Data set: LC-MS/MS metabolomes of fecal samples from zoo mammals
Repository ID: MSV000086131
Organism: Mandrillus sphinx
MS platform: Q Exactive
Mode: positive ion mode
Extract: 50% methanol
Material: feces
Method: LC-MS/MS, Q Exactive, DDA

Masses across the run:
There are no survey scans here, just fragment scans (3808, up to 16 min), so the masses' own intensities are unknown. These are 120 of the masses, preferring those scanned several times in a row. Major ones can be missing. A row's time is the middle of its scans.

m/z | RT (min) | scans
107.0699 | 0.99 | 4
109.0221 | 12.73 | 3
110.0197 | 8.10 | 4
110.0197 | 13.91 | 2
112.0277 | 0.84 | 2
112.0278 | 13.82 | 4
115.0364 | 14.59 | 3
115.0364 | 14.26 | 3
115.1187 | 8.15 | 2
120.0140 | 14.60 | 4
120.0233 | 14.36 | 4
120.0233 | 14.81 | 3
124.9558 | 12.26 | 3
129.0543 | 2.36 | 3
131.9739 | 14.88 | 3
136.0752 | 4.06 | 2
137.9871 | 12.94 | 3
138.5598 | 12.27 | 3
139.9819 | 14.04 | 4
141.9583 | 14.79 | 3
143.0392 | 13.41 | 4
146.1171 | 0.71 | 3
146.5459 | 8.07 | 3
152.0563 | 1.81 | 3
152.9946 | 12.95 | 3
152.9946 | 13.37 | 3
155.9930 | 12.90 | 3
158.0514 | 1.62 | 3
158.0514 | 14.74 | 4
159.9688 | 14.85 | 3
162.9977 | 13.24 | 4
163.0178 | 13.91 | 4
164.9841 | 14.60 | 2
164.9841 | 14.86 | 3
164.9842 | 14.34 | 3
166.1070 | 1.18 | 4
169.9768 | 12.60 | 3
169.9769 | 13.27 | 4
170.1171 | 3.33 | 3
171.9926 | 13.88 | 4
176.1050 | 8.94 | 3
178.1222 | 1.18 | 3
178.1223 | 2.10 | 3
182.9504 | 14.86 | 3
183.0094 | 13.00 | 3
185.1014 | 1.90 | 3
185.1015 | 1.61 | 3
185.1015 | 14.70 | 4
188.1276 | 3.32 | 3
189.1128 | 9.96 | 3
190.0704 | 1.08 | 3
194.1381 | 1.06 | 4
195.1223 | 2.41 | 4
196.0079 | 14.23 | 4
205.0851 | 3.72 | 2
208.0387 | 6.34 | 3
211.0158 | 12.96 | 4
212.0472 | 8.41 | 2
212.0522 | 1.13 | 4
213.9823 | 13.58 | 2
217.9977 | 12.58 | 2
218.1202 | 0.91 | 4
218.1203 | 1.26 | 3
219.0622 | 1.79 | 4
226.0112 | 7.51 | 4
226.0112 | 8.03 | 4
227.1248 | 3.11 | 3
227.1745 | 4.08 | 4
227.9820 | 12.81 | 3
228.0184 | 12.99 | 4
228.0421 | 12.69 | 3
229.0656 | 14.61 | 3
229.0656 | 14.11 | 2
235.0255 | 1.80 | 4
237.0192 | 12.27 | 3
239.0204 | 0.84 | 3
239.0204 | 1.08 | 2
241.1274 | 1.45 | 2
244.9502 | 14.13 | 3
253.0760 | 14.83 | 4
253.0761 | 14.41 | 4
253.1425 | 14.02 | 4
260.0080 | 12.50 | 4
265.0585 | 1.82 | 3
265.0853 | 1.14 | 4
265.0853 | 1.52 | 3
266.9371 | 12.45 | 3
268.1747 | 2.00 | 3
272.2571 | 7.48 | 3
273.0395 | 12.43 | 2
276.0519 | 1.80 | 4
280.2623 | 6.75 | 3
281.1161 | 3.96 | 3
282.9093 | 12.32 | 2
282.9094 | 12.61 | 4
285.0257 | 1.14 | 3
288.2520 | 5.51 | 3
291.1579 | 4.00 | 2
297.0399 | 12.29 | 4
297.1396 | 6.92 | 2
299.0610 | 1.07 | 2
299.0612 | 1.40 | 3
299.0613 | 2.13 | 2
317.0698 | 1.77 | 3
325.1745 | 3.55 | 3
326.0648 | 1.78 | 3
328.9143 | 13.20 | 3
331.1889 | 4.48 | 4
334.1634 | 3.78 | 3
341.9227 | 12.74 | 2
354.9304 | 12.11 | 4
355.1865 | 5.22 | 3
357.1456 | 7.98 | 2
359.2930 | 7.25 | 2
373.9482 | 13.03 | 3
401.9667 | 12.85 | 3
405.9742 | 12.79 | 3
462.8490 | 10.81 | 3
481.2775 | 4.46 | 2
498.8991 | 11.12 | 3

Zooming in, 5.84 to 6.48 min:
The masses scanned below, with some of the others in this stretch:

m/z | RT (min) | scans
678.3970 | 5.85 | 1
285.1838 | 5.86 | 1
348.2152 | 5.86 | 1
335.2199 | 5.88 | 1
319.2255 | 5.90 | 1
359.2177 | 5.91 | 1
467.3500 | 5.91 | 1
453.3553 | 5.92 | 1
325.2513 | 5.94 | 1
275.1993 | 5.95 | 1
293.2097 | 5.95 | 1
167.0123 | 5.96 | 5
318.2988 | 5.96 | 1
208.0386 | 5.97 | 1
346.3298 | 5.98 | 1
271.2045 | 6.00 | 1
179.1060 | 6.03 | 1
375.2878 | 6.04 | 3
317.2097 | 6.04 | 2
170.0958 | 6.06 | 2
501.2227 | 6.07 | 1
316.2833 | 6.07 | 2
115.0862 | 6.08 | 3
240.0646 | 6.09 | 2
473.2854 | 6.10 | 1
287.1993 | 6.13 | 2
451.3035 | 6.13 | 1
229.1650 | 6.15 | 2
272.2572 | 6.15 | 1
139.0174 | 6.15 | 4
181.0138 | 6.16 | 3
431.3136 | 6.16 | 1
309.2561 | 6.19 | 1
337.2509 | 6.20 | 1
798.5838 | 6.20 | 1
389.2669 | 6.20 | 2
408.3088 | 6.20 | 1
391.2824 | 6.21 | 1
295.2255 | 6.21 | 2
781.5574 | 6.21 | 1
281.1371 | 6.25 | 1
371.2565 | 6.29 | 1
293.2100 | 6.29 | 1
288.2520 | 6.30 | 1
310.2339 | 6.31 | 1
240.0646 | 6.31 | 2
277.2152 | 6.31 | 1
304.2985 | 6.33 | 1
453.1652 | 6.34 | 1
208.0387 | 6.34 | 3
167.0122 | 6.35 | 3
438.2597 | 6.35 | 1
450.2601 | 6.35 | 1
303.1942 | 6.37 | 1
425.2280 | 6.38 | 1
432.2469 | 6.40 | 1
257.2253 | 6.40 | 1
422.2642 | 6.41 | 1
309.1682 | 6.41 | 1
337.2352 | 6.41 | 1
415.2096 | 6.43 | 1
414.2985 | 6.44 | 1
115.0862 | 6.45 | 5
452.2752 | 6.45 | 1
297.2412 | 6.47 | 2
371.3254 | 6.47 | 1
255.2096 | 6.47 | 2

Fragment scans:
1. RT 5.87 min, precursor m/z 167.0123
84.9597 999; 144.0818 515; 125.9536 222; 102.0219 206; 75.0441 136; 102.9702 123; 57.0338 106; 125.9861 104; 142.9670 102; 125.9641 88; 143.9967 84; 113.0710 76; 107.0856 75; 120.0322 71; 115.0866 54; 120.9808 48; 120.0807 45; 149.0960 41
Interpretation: Reads as calcium adduct ion (CaC5H7N2O2+). (p = 0.60)

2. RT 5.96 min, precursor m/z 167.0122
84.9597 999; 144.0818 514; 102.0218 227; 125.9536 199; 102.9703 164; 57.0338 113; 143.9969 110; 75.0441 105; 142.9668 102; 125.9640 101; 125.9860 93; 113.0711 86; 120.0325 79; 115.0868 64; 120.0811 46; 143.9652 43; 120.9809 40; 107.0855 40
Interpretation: Reads as calcium adduct ion (CaC5H7N2O2+). (p = 0.60)

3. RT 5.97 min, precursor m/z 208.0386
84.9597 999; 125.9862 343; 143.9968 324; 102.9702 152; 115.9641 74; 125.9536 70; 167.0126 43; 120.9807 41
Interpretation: Reads as calcium adduct ion (CaC7H10N3O2+). (p = 0.80)

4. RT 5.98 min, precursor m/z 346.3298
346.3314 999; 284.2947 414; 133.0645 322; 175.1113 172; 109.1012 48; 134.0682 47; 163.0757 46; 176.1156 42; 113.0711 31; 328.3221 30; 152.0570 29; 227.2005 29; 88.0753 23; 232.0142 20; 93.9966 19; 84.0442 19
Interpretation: Peaks explained: 284.2947 C18H38NO+, 109.1012 C8H13+. Likely formula C20H43NO3 ([M+H]+, ion C20H44NO3+).

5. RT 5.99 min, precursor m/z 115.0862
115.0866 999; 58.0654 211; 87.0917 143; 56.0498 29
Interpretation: Assigned ions: 87.0917 C4H11N2+, 58.0654 C3H8N+, 56.0498 C3H6N+. Tentatively 1,3-Dimethyl-2-imidazolidinone, CN1CCN(C)C1=O (C5H10N2O, [M+H]+). (p = 0.68).
Possible structures for C5H10N2O [M+H]+ (probability):
  1,3-Dimethyl-2-imidazolidinone, CN1CCN(C)C1=O: 0.68
  1-methylpiperazin-2-one, CN1CCNCC1=O: 0.07
  something else: 0.25

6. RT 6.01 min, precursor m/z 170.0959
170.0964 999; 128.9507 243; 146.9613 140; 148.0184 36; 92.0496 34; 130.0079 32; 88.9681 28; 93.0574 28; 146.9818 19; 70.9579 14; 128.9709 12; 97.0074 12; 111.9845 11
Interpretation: Best ion formula, uncertain: C12H12N+.

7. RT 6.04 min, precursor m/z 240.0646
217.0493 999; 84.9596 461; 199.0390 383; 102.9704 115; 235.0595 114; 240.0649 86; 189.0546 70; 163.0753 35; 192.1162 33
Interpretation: Reads as calcium adduct ion (CaC8H14N3O3+). (p = 0.84)

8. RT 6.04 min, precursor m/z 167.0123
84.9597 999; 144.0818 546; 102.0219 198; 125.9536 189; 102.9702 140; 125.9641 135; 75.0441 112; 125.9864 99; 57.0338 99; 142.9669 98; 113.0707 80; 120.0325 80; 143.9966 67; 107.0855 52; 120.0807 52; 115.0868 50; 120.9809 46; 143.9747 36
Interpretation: Reads as calcium adduct ion (CaC5H7N2O2+). (p = 0.60)

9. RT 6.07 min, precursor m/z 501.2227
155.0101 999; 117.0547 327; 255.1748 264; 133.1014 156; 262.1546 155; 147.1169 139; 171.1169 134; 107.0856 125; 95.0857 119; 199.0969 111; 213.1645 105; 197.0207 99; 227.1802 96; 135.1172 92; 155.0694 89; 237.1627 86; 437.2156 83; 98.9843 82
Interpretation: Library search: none. No formula scored well. Low-mass fragments fit 171.1169 C13H15+, 147.1169 C11H15+, 133.1014 C10H13+, 117.0547 C5H9O3+, 107.0856 C8H11+.

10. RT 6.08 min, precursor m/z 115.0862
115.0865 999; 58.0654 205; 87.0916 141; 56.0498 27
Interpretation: Assigned product ions: 87.0916 C4H11N2+, 58.0654 C3H8N+, 56.0498 C3H6N+. Tentatively 1,3-Dimethyl-2-imidazolidinone, CN1CCN(C)C1=O (C5H10N2O, [M+H]+). (p = 0.68).
Possible structures for C5H10N2O [M+H]+ (probability):
  1,3-Dimethyl-2-imidazolidinone, CN1CCN(C)C1=O: 0.68
  1-methylpiperazin-2-one, CN1CCNCC1=O: 0.07
  something else: 0.25

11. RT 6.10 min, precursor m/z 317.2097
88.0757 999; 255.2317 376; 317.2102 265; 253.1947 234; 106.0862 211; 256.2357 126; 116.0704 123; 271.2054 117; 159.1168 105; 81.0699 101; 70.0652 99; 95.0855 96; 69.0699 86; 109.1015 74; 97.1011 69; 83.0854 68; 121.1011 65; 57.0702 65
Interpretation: Composition C20H29O3+; not identified further. This scan alone may not settle the call. Much of the strong signal is not assigned to this ion.

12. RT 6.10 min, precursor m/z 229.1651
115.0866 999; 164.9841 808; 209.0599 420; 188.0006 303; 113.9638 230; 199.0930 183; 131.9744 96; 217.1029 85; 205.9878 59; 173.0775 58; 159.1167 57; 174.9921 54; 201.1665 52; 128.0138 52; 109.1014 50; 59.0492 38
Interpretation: Composition C10H21N4O2+; not identified further. This scan alone may not settle the call.

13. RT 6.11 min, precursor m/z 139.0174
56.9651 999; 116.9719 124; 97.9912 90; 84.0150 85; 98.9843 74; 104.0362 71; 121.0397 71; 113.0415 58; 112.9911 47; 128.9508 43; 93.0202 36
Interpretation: Reads as calcium adduct ion (CaC4H7N2O+). (p = 0.92)

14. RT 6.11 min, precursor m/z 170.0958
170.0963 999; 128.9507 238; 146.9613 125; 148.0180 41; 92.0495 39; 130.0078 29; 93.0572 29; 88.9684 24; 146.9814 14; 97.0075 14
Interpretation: Best ion formula, uncertain: C12H12N+.

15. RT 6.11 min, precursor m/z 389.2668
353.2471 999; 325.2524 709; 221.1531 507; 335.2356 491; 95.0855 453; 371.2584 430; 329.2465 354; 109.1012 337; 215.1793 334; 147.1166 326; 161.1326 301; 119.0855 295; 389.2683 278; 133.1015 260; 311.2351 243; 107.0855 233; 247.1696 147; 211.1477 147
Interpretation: Assigned ions: 353.2471 C24H33O2+, 325.2524 C23H33O+, 221.1531 C14H21O2+, 95.0855 C7H11+. Tentatively 3,12-Diketocholanic acid, CC(CCC(=O)O)C1CCC2C3CCC4CC(=O)CCC4(C)C3CC(=O)C12C or a related isomer (C24H36O4, [M+H]+). (p = 0.51). Class: Steroids and steroid derivatives.
Possible structures for C24H36O4 [M+H]+ (probability):
  3,12-Diketocholanic acid, CC(CCC(=O)O)C1CCC2C3CCC4CC(=O)CCC4(C)C3CC(=O)C12C: 0.40
  7,12-Dioxo-5beta-cholan-24-oic acid, CC(CCC(=O)O)C1CCC2C3C(=O)CC4CCCCC4(C)C3CC(=O)C12C: 0.04
  something else: 0.56

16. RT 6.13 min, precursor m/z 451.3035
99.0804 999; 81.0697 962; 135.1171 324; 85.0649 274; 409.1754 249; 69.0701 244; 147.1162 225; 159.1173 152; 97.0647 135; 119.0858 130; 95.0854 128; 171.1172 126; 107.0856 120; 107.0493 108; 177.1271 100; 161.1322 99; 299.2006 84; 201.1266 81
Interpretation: Assigned ions: 99.0804 C6H11O+, 81.0697 C6H9+. Best ion formula, uncertain: C26H43O6+. (p = 0.80)

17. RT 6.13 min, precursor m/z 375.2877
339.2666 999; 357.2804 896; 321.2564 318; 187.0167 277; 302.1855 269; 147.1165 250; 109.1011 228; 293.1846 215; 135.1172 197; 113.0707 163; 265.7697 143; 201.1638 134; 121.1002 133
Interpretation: Fragments: 321.2564 C24H33+, 147.1165 C11H15+. Likely formula C24H38O3 ([M+H]+, ion C24H39O3+).

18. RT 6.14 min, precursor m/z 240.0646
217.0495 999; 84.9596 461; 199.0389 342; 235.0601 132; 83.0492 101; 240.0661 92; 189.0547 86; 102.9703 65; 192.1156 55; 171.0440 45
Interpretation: Reads as calcium adduct ion (CaC8H14N3O3+). (p = 0.84)

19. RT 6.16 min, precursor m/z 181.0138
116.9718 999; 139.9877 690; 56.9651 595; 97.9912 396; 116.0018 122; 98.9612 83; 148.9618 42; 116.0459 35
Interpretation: Likely inorganic or metal-containing ion. (p = 0.80)

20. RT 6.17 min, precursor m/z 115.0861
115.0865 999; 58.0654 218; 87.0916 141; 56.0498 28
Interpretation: Likely formula C5H10N2O ([M+H]+, ion C5H11N2O+). (p = 0.90).
Possible structures for C5H10N2O [M+H]+ (probability):
  1,3-Dimethyl-2-imidazolidinone, CN1CCN(C)C1=O: 0.34
  1-methylpiperazin-2-one, CN1CCNCC1=O: 0.07
  something else: 0.59

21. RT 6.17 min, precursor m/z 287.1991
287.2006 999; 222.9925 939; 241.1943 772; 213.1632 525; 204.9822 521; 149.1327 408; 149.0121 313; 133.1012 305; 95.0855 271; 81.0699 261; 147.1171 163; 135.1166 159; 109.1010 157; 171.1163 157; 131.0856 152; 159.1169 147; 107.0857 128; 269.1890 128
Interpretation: Fragments: 241.1943 C18H25+, 213.1632 C16H21+, 149.1327 C11H17+, 133.1012 C10H13+. Composition C19H27O2+; not identified further. (p = 1.00)

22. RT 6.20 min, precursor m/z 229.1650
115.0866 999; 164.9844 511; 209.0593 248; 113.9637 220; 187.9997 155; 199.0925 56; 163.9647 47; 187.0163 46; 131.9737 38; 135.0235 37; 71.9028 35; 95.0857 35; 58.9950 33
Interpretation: Composition C10H21N4O2+; not identified further.

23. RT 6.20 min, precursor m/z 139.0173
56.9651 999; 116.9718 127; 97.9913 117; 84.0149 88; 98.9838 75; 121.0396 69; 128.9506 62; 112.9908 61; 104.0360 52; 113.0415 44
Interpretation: Reads as calcium adduct ion (CaC4H7N2O+). (p = 0.92)

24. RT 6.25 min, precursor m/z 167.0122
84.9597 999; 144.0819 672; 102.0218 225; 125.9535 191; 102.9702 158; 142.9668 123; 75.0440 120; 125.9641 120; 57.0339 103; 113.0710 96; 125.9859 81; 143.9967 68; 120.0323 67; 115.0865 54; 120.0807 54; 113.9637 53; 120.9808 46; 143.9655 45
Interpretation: Reads as calcium adduct ion (CaC5H7N2O2+). (p = 0.60)

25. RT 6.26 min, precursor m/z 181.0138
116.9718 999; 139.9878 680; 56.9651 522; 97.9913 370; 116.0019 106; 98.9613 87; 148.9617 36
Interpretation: Likely inorganic or metal-containing ion. (p = 0.80)

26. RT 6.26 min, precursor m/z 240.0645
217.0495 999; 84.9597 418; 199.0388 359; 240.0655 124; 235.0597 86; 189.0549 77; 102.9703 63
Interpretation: Reads as calcium adduct ion (CaC8H14N3O3+). (p = 0.84)

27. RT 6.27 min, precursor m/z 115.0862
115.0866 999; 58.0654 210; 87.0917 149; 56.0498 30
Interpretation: Assigned product ions: 87.0917 C4H11N2+, 58.0654 C3H8N+, 56.0498 C3H6N+. Likely formula C5H10N2O ([M+H]+, ion C5H11N2O+). (p = 0.90).
Possible structures for C5H10N2O [M+H]+ (probability):
  1,3-Dimethyl-2-imidazolidinone, CN1CCN(C)C1=O: 0.34
  1-methylpiperazin-2-one, CN1CCNCC1=O: 0.07
  something else: 0.59

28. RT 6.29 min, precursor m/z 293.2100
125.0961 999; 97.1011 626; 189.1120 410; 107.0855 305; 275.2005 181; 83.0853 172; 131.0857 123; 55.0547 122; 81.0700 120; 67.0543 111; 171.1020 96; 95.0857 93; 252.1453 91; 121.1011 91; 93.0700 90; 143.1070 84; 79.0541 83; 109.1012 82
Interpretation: Composition C18H29O3+; not identified further. This scan alone may not settle the call. (p = 0.98).
Possible structures for C18H28O3 [M+H]+ (probability):
  FA 18:4+1O, CCC=CCC1C(=O)C=CC1CCCCCCCC(=O)O: 0.22
  10-OPDA, CCC=CCC1C=CC(=O)C1CCCCCCCC(=O)O: 0.04
  something else: 0.74

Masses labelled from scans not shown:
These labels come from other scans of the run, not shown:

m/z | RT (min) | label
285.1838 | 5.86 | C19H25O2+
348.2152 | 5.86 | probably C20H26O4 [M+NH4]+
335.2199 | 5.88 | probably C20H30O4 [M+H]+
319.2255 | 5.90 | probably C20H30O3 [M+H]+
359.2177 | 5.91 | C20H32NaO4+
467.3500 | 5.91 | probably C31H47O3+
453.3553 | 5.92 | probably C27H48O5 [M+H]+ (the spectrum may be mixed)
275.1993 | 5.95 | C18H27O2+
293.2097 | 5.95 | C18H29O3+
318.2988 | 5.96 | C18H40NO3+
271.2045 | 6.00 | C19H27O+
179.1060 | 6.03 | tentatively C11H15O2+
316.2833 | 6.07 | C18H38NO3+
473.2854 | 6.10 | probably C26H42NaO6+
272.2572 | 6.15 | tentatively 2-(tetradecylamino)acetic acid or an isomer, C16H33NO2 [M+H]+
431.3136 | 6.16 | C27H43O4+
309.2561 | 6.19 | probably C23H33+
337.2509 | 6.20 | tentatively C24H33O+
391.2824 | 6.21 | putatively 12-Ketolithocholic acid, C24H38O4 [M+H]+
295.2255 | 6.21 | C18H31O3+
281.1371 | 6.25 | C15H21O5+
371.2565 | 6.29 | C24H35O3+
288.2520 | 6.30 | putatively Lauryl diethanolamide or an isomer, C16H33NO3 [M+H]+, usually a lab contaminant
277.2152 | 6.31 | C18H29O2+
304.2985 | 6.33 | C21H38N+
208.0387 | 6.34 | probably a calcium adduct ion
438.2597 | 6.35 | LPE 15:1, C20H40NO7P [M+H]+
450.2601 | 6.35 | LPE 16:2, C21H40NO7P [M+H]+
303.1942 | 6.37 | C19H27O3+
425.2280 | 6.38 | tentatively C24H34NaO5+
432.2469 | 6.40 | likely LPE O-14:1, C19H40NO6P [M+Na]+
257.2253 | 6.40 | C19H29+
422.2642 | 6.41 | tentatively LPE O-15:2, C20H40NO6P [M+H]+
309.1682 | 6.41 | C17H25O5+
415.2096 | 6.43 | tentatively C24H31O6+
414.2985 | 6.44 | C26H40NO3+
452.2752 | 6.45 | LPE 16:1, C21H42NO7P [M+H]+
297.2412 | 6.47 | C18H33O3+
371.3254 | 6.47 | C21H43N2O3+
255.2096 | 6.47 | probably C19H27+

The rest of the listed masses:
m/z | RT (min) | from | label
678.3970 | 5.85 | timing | probably [2M+NH4]+ of the molecule that gives 348.2152 (C20H26O4)
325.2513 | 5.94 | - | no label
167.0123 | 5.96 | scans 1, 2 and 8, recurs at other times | probably a calcium adduct ion (perhaps background, or a peak's tail)
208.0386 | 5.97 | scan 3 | probably a calcium adduct ion
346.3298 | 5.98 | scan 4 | probably C20H43NO3 [M+H]+
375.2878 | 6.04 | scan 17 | probably C24H38O3 [M+H]+
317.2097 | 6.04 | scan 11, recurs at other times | probably C20H29O3+ (the spectrum may be mixed) (perhaps background, or a peak's tail)
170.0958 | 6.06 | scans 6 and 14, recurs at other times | tentatively C12H12N+ (perhaps background, or a peak's tail)
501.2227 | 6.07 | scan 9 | no label
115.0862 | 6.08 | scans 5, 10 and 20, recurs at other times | tentatively 1,3-Dimethyl-2-imidazolidinone, C5H10N2O [M+H]+ (perhaps background, or a peak's tail)
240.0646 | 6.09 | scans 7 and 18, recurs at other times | probably a calcium adduct ion (perhaps background, or a peak's tail)
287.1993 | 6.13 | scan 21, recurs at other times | C19H27O2+ (perhaps background, or a peak's tail)
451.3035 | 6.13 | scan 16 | tentatively C26H43O6+
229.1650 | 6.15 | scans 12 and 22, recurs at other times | probably C10H21N4O2+ (perhaps background, or a peak's tail)
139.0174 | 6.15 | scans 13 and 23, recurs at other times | probably a calcium adduct ion (perhaps background, or a peak's tail)
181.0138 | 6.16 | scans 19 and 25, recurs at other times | probably an inorganic or metal-containing ion (perhaps background, or a peak's tail)
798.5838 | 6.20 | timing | probably [2M+NH4]+ of the molecule that gives 391.2824 (putatively 12-Ketolithocholic acid)
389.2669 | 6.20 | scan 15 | tentatively 3,12-Diketocholanic acid or an isomer, C24H36O4 [M+H]+
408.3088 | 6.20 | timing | probably [M+NH4]+ of the molecule that gives 391.2824 (putatively 12-Ketolithocholic acid)
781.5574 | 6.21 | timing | probably [2M+H]+ of the molecule that gives 391.2824 (putatively 12-Ketolithocholic acid)
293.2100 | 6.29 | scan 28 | probably C18H29O3+
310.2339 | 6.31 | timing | probably [M+Na]+ of the molecule that gives 288.2520 (putatively Lauryl diethanolamide or an isomer), usually a lab contaminant
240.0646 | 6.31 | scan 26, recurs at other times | probably a calcium adduct ion (perhaps background, or a peak's tail)
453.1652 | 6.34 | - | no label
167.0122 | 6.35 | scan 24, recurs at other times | probably a calcium adduct ion (perhaps background, or a peak's tail)
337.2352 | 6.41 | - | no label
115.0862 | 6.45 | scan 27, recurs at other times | probably C5H10N2O [M+H]+ (perhaps background, or a peak's tail)

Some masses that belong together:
- At 5.86 min, 2 masses probably come from one molecule, C20H26O4: 348.2152 [M+NH4]+ and 678.3970 [2M+NH4]+.
- At 6.21 min, 4 masses probably come from one molecule, putatively 12-Ketolithocholic acid (C24H38O4): 391.2824 [M+H]+, 408.3088 [M+NH4]+, 781.5574 [2M+H]+ and 798.5838 [2M+NH4]+.
- At 6.30 min, 2 masses probably come from one molecule, putatively Lauryl diethanolamide or an isomer (C16H33NO3), usually a lab contaminant: 288.2520 [M+H]+ and 310.2339 [M+Na]+.